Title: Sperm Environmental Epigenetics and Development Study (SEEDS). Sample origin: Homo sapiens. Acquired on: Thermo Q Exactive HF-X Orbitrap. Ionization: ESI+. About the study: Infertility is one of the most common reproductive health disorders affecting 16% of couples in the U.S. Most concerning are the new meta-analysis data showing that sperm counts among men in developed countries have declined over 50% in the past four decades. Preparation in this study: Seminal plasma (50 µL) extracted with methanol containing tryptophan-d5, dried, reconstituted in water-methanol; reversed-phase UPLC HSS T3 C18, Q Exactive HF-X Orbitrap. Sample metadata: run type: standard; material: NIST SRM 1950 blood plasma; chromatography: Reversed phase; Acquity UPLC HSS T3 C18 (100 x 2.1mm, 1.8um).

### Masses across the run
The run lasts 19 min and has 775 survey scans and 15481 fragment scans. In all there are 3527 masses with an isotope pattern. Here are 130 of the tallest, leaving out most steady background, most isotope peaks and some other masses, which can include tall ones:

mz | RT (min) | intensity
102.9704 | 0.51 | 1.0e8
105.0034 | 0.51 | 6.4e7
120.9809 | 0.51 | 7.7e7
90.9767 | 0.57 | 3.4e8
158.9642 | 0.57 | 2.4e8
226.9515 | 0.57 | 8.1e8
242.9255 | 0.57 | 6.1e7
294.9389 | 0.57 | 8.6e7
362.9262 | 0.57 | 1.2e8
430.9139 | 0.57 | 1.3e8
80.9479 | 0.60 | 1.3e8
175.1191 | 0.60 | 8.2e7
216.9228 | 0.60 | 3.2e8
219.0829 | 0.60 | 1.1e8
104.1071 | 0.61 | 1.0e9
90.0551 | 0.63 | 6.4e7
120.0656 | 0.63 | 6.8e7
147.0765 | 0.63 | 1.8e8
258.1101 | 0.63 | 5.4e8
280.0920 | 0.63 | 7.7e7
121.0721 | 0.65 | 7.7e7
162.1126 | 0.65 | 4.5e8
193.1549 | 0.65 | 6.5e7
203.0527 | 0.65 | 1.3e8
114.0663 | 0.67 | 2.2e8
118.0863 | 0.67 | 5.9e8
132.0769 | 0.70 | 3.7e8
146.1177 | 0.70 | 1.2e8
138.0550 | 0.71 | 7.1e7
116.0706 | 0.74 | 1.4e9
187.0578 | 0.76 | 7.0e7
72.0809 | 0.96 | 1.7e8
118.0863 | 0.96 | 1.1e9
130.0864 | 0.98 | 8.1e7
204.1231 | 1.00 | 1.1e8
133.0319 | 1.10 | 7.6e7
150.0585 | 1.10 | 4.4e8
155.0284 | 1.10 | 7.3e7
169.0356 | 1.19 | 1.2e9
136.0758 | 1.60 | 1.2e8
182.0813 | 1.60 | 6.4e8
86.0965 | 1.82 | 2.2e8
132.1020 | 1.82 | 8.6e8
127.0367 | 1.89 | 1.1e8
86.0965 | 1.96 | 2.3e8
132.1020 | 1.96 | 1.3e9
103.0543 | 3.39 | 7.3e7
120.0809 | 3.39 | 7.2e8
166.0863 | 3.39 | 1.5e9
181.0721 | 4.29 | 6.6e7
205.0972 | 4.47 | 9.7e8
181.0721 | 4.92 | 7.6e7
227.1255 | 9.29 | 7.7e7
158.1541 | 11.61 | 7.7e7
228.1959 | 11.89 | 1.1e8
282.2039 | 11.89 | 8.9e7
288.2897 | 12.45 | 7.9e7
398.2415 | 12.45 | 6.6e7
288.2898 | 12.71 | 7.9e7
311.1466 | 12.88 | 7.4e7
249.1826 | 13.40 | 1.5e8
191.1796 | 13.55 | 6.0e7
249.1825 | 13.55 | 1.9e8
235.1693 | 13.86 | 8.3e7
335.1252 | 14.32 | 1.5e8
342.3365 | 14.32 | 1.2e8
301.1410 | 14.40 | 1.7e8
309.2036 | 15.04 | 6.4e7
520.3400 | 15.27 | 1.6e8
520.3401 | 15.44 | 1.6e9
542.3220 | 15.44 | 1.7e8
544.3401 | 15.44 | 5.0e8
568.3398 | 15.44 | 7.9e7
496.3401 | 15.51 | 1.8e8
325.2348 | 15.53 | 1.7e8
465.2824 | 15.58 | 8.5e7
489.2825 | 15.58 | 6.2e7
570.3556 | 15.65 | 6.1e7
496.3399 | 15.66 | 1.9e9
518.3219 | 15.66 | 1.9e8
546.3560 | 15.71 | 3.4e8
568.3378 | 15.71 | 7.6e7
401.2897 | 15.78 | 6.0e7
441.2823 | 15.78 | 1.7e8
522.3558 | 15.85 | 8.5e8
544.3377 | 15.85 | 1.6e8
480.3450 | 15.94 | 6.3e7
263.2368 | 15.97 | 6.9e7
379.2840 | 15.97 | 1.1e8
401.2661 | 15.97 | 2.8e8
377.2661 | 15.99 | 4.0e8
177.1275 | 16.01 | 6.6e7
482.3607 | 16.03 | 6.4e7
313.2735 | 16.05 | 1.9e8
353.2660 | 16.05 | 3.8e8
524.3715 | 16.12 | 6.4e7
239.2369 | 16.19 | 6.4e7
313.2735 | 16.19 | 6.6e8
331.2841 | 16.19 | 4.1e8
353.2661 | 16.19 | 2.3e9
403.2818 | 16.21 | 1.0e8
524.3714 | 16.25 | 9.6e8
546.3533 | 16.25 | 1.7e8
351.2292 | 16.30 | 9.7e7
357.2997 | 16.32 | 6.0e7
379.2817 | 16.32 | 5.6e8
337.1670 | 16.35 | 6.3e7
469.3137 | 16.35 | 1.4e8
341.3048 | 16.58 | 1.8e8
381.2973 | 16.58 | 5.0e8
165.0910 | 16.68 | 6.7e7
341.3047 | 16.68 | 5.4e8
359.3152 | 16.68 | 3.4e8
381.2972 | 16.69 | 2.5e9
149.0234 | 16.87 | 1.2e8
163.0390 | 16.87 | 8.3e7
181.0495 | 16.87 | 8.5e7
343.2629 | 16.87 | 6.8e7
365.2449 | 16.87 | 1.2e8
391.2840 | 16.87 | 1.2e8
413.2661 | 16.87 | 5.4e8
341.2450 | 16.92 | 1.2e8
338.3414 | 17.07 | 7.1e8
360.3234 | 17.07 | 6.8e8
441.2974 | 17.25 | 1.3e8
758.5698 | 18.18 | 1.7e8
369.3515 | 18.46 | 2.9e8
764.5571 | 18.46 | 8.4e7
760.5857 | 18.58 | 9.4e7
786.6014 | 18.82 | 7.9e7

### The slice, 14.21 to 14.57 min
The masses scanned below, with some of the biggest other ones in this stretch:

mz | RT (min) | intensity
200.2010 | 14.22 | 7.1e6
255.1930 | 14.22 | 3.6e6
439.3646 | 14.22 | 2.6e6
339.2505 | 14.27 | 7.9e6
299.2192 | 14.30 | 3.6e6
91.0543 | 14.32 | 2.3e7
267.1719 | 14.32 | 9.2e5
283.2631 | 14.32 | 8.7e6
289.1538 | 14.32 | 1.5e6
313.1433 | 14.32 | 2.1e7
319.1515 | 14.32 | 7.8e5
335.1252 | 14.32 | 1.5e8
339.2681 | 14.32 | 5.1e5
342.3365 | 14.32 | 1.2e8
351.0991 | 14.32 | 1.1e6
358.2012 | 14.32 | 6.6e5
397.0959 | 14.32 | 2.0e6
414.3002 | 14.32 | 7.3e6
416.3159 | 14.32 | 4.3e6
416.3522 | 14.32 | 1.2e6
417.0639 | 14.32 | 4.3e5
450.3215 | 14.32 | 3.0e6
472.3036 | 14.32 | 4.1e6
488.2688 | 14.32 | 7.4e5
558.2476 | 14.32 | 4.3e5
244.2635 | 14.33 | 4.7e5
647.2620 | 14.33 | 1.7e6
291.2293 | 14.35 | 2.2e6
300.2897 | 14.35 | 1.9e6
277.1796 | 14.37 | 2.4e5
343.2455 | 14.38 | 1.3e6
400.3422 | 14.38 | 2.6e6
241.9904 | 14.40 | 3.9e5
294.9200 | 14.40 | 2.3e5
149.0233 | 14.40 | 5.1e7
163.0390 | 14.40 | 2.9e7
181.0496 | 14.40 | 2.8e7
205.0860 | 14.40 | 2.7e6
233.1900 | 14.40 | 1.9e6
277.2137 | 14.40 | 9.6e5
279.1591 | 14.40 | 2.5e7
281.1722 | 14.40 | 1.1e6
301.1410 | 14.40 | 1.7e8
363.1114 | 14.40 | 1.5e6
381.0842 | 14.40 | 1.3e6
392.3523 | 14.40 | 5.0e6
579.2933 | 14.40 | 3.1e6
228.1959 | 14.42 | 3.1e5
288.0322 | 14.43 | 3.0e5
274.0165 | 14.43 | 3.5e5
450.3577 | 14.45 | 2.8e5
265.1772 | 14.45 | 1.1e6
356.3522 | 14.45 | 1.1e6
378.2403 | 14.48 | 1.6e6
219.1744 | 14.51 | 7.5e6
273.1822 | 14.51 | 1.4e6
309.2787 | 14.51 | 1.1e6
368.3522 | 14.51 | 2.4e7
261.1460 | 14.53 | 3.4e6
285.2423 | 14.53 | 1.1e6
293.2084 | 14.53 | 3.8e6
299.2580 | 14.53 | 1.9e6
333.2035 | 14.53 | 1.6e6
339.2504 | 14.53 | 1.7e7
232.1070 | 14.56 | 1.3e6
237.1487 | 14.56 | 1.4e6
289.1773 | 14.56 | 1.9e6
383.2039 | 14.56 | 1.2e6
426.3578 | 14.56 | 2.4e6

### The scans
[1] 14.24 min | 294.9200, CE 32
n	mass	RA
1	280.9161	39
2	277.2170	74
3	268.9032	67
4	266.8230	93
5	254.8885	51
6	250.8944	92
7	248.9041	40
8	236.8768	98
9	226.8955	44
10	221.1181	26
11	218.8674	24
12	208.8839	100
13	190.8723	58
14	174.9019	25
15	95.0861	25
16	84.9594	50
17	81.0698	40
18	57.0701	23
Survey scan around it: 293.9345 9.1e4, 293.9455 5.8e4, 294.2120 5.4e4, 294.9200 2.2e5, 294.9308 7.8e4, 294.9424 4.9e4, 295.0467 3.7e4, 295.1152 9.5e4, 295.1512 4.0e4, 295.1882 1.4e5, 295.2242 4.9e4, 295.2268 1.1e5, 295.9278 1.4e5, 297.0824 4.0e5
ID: Reads as inorganic or metal-containing ion. Estimated probability 0.80. The spectrum may be mixed.

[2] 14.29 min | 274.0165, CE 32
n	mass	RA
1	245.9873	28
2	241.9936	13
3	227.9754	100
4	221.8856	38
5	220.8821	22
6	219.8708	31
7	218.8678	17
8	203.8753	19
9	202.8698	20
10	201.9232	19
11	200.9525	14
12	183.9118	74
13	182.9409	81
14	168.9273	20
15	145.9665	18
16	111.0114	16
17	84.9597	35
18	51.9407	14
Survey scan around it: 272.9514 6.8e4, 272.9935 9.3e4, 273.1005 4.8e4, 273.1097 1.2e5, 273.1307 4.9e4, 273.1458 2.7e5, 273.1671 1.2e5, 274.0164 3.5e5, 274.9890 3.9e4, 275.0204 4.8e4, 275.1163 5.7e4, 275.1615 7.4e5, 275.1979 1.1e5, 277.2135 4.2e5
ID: Reads as inorganic or metal-containing ion. Estimated probability 0.80.

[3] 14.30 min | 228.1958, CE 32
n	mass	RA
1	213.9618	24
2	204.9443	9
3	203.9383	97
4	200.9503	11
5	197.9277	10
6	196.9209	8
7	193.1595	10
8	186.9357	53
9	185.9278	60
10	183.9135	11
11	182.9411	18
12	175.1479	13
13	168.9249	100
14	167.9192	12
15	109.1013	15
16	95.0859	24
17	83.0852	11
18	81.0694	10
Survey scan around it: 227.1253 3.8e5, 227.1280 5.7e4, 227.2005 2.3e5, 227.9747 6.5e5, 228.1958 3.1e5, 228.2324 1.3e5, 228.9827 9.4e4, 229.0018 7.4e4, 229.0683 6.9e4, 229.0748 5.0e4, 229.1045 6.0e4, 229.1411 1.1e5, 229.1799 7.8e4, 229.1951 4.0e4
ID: Ion formula probably C13H26NO2+. This spectrum alone may not be enough to confirm it. Much of the strong signal is not assigned to this ion. The spectrum may be mixed.

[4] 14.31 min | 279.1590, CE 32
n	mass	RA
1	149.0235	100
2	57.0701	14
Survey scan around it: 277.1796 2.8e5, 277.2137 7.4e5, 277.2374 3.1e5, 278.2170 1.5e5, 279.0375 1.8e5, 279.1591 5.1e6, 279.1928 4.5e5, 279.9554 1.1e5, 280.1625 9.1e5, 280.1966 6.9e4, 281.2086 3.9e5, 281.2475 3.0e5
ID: Tentatively Dibutyl phthalate, CCCCOC(=O)c1ccccc1C(=O)OCCCC or a related isomer (C16H22O4, [M+H]+). Estimated probability 0.55. Class: Benzene and substituted derivatives.
Peaks: 149.0235 C8H5O3+; 57.0701 C4H9+

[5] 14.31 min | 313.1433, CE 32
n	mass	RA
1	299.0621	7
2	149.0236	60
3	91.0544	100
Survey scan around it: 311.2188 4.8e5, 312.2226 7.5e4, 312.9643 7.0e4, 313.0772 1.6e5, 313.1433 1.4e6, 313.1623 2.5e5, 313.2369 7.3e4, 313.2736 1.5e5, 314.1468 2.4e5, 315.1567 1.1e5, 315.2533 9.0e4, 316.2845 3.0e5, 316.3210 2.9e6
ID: Likely Benzyl butyl phthalate, CCCCOC(=O)c1ccccc1C(=O)OCc1ccccc1 or a close isomer (C19H20O4, [M+H]+). Estimated probability 0.81. Class: Benzene and substituted derivatives.
Peaks: 149.0236 C8H5O3+; 91.0544 C7H7+

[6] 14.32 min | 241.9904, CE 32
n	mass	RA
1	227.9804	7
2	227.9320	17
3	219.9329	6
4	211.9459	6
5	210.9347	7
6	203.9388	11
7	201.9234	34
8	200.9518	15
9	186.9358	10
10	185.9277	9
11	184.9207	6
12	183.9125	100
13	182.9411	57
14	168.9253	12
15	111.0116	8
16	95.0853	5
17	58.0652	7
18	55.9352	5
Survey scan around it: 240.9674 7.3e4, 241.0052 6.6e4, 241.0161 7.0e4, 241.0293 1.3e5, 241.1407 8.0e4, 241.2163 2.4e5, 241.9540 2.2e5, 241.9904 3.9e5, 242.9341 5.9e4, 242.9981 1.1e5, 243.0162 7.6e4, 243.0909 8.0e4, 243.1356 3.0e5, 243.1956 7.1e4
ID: Reads as inorganic or metal-containing ion. Estimated probability 0.80.

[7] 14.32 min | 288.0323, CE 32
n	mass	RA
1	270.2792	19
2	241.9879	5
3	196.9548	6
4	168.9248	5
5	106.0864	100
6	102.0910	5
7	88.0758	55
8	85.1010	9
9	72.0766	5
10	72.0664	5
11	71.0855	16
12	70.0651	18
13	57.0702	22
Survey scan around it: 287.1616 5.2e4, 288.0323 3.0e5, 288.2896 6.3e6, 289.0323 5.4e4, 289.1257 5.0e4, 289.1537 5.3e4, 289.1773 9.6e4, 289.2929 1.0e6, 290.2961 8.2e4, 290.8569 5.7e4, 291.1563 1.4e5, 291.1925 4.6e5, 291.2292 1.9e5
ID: Low-mass fragments fit 85.1010 C6H13+, 71.0855 C5H11+, 70.0651 C4H8N+, 57.0702 C4H9+. Formula: undetermined. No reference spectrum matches. The spectrum may be mixed.

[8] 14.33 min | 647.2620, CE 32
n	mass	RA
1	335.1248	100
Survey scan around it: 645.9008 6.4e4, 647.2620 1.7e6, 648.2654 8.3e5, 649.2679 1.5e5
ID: Ion formula probably C38H40NaO8+. Estimated probability 0.70.
Peaks: 335.1248 C19H20NaO4+

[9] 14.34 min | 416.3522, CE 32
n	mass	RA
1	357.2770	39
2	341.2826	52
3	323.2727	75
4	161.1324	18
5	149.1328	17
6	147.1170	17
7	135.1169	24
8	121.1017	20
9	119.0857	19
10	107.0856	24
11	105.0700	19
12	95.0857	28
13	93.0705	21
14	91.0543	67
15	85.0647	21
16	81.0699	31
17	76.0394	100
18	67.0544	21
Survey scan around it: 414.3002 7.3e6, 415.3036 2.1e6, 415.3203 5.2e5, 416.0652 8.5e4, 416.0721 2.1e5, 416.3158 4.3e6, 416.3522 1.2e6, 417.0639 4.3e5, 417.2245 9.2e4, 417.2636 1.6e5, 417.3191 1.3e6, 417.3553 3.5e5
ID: Ion C27H46NO2+, likely [M+H]+ of C27H45NO2; structure open. Estimated probability 0.70. The spectrum may be mixed.
Peaks: 323.2727 C24H35+; 161.1324 C12H17+; 149.1328 C11H17+; 147.1170 C11H15+; 135.1169 C10H15+; 121.1017 C9H13+; 119.0857 C9H11+; 107.0856 C8H11+; 105.0700 C8H9+; 95.0857 C7H11+; 93.0705 C7H9+; 91.0543 C7H7+; 85.0647 C5H9O+; 81.0699 C6H9+; 76.0394 C2H6NO2+; 67.0544 C5H7+

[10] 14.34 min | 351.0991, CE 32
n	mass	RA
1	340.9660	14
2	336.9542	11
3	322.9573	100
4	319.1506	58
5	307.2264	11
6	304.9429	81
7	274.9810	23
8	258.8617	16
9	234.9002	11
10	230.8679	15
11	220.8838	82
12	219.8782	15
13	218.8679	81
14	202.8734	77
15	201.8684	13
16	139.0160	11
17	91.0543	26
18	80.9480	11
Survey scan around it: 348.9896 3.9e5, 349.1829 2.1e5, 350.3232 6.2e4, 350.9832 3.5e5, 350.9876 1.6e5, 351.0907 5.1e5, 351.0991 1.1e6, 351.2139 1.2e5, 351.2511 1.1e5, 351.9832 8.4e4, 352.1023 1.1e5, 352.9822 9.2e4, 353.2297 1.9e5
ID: Appears at about the same time as scan 5, and the two masses fit one molecule, C19H20O4, as [M+H]+ there and [M+K]+ here. Going by this scan only: Low-mass fragments fit 91.0543 C7H7+. Formula: undetermined. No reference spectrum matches. The spectrum may be mixed.

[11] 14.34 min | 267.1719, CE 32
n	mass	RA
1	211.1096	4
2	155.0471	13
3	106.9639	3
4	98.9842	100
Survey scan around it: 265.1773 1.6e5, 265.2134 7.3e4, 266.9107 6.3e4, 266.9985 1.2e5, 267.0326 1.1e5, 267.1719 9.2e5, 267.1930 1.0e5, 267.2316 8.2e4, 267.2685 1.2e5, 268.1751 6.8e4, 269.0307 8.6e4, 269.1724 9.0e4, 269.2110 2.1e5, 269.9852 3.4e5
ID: Tributyl phosphate, CCCCOP(=O)(OCCCC)OCCCC; C12H27O4P, [M+H]+. No standard was run. Estimated probability 0.91. Class: Organic phosphoric acids and derivatives.
Structure candidates for C12H27O4P [M+H]+, most likely first: Tributyl phosphate, CCCCOP(=O)(OCCCC)OCCCC, p=0.91; none of these, p=0.09
Peaks: 211.1096 C8H20O4P+ from *OP(=O)(OCCCC)OCCCC; 155.0471 C4H12O4P+; 98.9842 H4O4P+

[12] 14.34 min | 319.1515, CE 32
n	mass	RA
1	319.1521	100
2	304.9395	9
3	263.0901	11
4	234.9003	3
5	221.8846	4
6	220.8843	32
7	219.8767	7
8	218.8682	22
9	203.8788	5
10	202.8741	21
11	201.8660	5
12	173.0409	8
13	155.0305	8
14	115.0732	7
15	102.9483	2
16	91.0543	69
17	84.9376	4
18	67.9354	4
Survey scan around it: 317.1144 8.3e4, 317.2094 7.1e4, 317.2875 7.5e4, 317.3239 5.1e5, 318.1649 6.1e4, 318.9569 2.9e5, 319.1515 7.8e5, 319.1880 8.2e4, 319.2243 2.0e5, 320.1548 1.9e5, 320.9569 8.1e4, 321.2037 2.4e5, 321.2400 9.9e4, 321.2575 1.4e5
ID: Neutral losses: C4H8 to 263.0901. Low-mass fragments fit 91.0543 C7H7+. Formula: undetermined. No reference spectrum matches.

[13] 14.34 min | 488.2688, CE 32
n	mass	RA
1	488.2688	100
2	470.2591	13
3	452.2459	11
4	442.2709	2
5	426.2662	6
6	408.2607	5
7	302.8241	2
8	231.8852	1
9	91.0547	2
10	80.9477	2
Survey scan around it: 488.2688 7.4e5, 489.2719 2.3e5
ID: Neutral losses: H2O to 470.2591. Low-mass fragments fit 91.0547 C7H7+. Formula: undetermined. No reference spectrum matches.

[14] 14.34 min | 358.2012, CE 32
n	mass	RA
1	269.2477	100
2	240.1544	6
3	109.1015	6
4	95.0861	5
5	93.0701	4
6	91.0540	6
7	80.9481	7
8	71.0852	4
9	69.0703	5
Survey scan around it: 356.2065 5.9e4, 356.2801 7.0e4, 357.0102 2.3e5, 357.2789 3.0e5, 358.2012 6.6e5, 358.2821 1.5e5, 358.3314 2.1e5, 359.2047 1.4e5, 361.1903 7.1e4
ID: Low-mass fragments fit 109.1015 C8H13+, 91.0540 C7H7+, 69.0703 C5H9+. Formula: undetermined. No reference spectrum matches.

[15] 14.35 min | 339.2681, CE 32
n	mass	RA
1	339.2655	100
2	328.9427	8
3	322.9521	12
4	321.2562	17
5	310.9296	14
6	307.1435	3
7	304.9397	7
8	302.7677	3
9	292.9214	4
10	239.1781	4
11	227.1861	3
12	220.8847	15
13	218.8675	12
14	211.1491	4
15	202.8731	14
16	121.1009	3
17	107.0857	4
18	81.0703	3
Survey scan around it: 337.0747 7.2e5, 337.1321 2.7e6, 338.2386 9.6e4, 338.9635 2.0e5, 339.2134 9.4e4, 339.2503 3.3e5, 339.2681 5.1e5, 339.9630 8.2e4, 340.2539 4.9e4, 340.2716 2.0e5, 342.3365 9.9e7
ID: Low-mass fragments fit 121.1009 C9H13+, 107.0857 C8H11+, 81.0703 C6H9+. Formula: undetermined. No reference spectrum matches. The spectrum may be mixed.

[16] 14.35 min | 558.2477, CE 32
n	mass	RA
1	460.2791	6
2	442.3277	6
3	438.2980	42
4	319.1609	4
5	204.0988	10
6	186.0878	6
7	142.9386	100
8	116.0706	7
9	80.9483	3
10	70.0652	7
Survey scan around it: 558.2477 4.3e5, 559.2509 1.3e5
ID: Low-mass fragments fit 116.0706 C5H10NO2+, 70.0652 C4H8N+. Formula: undetermined. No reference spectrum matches.

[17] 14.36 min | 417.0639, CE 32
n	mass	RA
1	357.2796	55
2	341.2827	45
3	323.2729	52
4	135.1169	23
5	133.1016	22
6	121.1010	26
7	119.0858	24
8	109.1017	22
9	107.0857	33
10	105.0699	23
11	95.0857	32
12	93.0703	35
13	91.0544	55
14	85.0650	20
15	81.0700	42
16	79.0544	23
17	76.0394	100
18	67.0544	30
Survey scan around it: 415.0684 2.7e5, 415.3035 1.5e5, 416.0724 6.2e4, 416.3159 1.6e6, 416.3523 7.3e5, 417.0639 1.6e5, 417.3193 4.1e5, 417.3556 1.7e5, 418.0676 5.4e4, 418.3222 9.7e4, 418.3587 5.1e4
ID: Low-mass fragments fit 135.1169 C10H15+, 133.1016 C10H13+, 121.1010 C9H13+, 119.0858 C9H11+, 109.1017 C8H13+, 107.0857 C8H11+, 105.0699 C8H9+, 95.0857 C7H11+, 93.0703 C7H9+, 91.0544 C7H7+, 85.0650 C5H9O+, 81.0700 C6H9+, 79.0544 C6H7+, 76.0394 C2H6NO2+, 67.0544 C5H7+. Formula: undetermined. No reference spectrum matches. The spectrum may be mixed.

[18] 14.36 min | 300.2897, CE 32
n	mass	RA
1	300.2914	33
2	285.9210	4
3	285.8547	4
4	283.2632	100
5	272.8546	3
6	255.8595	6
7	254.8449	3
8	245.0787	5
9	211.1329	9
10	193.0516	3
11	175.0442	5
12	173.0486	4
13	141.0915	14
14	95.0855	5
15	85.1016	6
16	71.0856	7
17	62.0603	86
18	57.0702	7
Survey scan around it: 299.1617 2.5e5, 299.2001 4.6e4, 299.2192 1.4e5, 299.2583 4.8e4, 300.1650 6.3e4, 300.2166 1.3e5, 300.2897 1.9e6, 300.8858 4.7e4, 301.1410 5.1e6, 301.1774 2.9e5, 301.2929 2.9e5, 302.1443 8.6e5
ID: NAE 16:0, C18H37NO2, [M+H]+; N-acylethanolamine by its class-specific fragments.
Peaks: 300.2914 C18H38NO2+ (precursor); 283.2632 C18H35O2+; 141.0915 C8H13O2+; 95.0855 C7H11+; 85.1016 C6H13+; 71.0856 C5H11+; 62.0603 C2H8NO+; 57.0702 C4H9+

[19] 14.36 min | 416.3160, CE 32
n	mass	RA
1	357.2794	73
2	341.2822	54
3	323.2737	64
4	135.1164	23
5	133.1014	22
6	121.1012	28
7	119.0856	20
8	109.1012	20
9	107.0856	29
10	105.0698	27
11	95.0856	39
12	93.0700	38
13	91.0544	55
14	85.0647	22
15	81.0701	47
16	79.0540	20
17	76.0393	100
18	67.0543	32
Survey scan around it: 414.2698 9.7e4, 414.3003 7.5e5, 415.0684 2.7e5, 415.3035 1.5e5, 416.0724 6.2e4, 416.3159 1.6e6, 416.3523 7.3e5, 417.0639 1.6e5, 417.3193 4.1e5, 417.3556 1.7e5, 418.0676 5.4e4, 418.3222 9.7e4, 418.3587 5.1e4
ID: Glycolithocholic acid, C26H43NO4, [M+H-H2O]+, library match (level 2). SMILES CC(CCC(=O)NCC(=O)O)C1CCC2C3CCC4CC(O)CCC4(C)C3CCC12C. Class: Lipids and lipid-like molecules > Steroids and steroid derivatives.
Peaks: 323.2737 C24H35+; 135.1164 C10H15+; 133.1014 C10H13+; 121.1012 C9H13+; 119.0856 C9H11+; 109.1012 C8H13+; 107.0856 C8H11+; 105.0698 C8H9+; 95.0856 C7H11+; 93.0700 C7H9+; 91.0544 C7H7+; 85.0647 C5H9O+; 81.0701 C6H9+; 79.0540 C6H7+; 76.0393 C2H6NO2+; 67.0543 C5H7+

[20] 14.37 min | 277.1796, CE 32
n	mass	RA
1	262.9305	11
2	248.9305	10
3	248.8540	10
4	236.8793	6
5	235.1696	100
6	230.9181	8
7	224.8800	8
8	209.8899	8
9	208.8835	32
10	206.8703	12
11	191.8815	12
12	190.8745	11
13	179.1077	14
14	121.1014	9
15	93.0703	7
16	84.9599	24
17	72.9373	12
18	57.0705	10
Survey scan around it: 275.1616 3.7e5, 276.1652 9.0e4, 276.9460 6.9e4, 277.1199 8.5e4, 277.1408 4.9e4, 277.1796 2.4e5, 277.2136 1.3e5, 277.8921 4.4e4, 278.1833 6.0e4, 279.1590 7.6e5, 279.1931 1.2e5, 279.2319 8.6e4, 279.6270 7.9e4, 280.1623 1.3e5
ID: Neutral losses: C2H2O to 235.1696. Low-mass fragments fit 121.1014 C9H13+, 93.0703 C7H9+, 57.0705 C4H9+. Formula: undetermined. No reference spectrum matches. The spectrum may be mixed.

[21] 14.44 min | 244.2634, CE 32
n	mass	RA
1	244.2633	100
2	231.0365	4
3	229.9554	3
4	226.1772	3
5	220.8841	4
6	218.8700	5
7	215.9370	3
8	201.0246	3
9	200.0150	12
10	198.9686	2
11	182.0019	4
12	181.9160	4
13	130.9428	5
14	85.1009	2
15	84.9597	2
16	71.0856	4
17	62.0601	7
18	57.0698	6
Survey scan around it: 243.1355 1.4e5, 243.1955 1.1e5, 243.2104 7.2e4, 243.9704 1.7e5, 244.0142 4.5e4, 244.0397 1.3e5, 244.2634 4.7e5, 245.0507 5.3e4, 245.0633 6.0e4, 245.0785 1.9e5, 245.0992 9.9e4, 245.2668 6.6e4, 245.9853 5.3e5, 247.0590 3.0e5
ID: Ion C15H34NO+, likely [M+H]+ of C15H33NO; structure open.

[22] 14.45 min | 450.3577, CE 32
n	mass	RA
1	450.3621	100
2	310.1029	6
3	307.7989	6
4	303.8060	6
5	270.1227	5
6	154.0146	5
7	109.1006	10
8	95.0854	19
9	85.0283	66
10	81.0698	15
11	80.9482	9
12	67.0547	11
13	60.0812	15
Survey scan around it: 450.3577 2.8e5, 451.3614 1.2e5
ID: Candidate ion formulas, none certain: C27H48NO4+, score 0.89. Under C27H48NO4+: fragment formulas: 109.1006 C8H13+, 95.0854 C7H11+, 85.0283 C4H5O2+, 81.0698 C6H9+, 67.0547 C5H7+, 60.0812 C3H10N+. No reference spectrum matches.

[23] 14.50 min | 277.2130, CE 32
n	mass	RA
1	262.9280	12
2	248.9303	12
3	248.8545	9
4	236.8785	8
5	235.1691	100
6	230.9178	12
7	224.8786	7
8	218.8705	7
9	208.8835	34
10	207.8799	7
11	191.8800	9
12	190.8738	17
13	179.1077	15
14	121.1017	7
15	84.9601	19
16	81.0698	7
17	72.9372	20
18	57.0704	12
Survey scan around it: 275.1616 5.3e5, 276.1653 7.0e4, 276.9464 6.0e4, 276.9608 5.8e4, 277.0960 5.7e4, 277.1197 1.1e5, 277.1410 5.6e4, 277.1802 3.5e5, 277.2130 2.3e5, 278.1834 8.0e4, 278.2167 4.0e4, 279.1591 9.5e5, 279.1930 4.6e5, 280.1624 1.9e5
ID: Low-mass fragments fit 81.0698 C6H9+, 57.0704 C4H9+. Formula: undetermined. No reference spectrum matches. The spectrum may be mixed.

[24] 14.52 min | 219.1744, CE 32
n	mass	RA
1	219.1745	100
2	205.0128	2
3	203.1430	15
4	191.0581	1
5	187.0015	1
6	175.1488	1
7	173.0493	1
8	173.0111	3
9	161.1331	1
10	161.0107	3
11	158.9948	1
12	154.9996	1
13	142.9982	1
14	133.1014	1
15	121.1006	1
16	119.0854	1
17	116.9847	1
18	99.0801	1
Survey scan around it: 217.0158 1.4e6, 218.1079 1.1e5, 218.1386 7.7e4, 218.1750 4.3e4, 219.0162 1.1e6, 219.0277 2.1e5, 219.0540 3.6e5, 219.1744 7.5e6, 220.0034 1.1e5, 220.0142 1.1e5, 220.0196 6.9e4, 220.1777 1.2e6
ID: Ion C15H23O+, likely [M+H]+ of C15H22O; structure open. Estimated probability 0.85.
Peaks: 219.1745 C15H23O+ (precursor); 203.1430 C14H19O+; 175.1488 C13H19+; 161.1331 C12H17+; 133.1014 C10H13+; 121.1006 C9H13+; 119.0854 C9H11+; 99.0801 C6H11O+

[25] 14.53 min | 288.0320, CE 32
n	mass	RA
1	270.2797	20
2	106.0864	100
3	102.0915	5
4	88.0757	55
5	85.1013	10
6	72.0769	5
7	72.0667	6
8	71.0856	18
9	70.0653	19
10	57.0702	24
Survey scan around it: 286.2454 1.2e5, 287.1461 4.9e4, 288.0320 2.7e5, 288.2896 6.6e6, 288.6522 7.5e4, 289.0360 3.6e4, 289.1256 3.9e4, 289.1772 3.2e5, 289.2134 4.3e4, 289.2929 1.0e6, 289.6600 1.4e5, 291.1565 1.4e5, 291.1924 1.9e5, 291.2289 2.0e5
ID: Low-mass fragments fit 85.1013 C6H13+, 71.0856 C5H11+, 70.0653 C4H8N+, 57.0702 C4H9+. Formula: undetermined. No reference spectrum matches. The spectrum may be mixed.

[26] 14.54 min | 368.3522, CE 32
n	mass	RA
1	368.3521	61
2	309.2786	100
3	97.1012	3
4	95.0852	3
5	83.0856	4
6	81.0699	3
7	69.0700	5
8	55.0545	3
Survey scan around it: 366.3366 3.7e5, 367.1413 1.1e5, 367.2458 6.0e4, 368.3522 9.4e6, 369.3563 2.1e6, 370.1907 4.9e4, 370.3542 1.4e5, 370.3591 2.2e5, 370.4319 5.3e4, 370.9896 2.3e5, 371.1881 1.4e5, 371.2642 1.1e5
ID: Tentatively the lipid FA 18:1 ester of choline (C23H46NO2, [M]+). Estimated probability 0.65.
Peaks: 368.3521 C23H46NO2+ (precursor); 309.2786 C20H37O2+; 83.0856 C6H11+; 69.0700 C5H9+

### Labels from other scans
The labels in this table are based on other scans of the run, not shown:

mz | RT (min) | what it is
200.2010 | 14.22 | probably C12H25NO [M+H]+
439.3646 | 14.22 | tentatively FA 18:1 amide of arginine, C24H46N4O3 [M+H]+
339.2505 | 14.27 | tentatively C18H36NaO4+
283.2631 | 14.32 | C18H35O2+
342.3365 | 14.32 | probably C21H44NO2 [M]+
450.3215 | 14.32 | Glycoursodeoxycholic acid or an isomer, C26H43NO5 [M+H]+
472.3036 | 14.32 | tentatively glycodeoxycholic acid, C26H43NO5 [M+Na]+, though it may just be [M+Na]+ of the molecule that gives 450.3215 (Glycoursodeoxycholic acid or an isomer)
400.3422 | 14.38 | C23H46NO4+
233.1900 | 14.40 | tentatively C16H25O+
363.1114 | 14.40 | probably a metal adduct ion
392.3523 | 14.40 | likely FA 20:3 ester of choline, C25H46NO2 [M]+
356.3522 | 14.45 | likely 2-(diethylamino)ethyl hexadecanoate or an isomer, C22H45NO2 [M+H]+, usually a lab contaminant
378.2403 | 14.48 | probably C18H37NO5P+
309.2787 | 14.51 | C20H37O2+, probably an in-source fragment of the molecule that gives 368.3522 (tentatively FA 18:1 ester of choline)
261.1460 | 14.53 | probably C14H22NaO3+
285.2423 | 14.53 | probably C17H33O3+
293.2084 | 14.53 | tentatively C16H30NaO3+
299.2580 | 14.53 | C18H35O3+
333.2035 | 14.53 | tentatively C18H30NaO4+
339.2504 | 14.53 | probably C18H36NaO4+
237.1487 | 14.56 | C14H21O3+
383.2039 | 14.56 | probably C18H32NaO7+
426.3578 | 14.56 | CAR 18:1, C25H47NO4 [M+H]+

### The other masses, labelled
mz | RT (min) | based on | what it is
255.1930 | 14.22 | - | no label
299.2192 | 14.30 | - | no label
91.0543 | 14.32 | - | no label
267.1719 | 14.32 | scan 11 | Tributyl phosphate, C12H27O4P [M+H]+, usually a lab contaminant
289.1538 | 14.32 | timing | probably [M+Na]+ of the molecule that gives 267.1719 (Tributyl phosphate), usually a lab contaminant
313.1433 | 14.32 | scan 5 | likely Benzyl butyl phthalate or an isomer, C19H20O4 [M+H]+, usually a lab contaminant
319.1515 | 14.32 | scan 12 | no label
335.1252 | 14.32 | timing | probably [M+Na]+ of the molecule that gives 313.1433 (likely Benzyl butyl phthalate or an isomer), usually a lab contaminant
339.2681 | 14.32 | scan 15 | no label
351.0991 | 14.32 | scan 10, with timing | probably [M+K]+ of the molecule that gives 313.1433 (likely Benzyl butyl phthalate or an isomer), usually a lab contaminant
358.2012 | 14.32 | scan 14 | no label
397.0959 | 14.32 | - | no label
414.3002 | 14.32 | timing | probably [M+H-2H2O]+ of the molecule that gives 450.3215 (Glycoursodeoxycholic acid or an isomer)
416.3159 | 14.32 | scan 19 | putatively Glycolithocholic acid, C26H43NO4 [M+H-H2O]+
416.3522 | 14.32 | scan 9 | probably C27H45NO2 [M+H]+ (the spectrum may be mixed)
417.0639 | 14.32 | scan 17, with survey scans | probably an isotope peak of 415.0685
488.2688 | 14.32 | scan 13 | no label
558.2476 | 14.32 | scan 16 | no label
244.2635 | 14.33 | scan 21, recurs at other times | probably C15H33NO [M+H]+ (perhaps background, or a peak's tail)
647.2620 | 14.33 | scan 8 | tentatively C38H40NaO8+
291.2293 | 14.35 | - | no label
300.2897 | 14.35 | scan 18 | NAE 16:0, C18H37NO2 [M+H]+
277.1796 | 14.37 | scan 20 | no label
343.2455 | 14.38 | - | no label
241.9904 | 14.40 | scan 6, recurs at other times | probably an inorganic or metal-containing ion (perhaps background, or a peak's tail)
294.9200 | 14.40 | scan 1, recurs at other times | probably an inorganic or metal-containing ion (perhaps background, or a peak's tail)
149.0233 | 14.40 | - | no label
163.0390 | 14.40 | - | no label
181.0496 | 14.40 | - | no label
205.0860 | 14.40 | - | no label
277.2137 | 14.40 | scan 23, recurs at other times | no label (perhaps background, or a peak's tail)
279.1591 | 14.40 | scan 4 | tentatively Dibutyl phthalate or an isomer, C16H22O4 [M+H]+, usually a lab contaminant
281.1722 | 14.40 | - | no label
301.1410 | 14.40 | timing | probably [M+Na]+ of the molecule that gives 279.1591 (tentatively Dibutyl phthalate or an isomer), usually a lab contaminant
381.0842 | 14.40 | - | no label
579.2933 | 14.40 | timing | probably [2M+Na]+ of the molecule that gives 279.1591 (tentatively Dibutyl phthalate or an isomer), usually a lab contaminant
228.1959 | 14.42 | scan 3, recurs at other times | tentatively C13H26NO2+ (the spectrum may be mixed) (perhaps background, or a peak's tail)
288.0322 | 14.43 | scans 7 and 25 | no label
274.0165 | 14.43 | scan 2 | probably an inorganic or metal-containing ion
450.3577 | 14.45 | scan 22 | no label
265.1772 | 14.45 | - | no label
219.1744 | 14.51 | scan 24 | probably C15H22O [M+H]+
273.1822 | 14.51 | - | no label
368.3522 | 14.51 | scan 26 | tentatively FA 18:1 ester of choline, C23H46NO2 [M]+
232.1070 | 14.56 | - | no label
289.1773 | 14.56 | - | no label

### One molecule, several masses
- At 14.32 min, 3 masses probably come from one molecule, likely Benzyl butyl phthalate or an isomer (C19H20O4), usually a lab contaminant: 313.1433 [M+H]+, 335.1252 [M+Na]+ and 351.0991 [M+K]+.
- At 14.32 min, 2 masses probably come from one molecule, Tributyl phosphate (C12H27O4P), usually a lab contaminant: 267.1719 [M+H]+ and 289.1538 [M+Na]+.
- At 14.32 min, 2 masses probably come from one molecule, Glycoursodeoxycholic acid or an isomer (C26H43NO5): 450.3215 [M+H]+ and 414.3002 [M+H-2H2O]+.
- At 14.40 min, 3 masses probably come from one molecule, tentatively Dibutyl phthalate or an isomer (C16H22O4), usually a lab contaminant: 279.1591 [M+H]+, 301.1410 [M+Na]+ and 579.2933 [2M+Na]+.
- At 14.51 min, 2 masses probably come from one molecule, tentatively FA 18:1 ester of choline (C23H46NO2): 368.3522 [M]+ and 309.2787 fragment.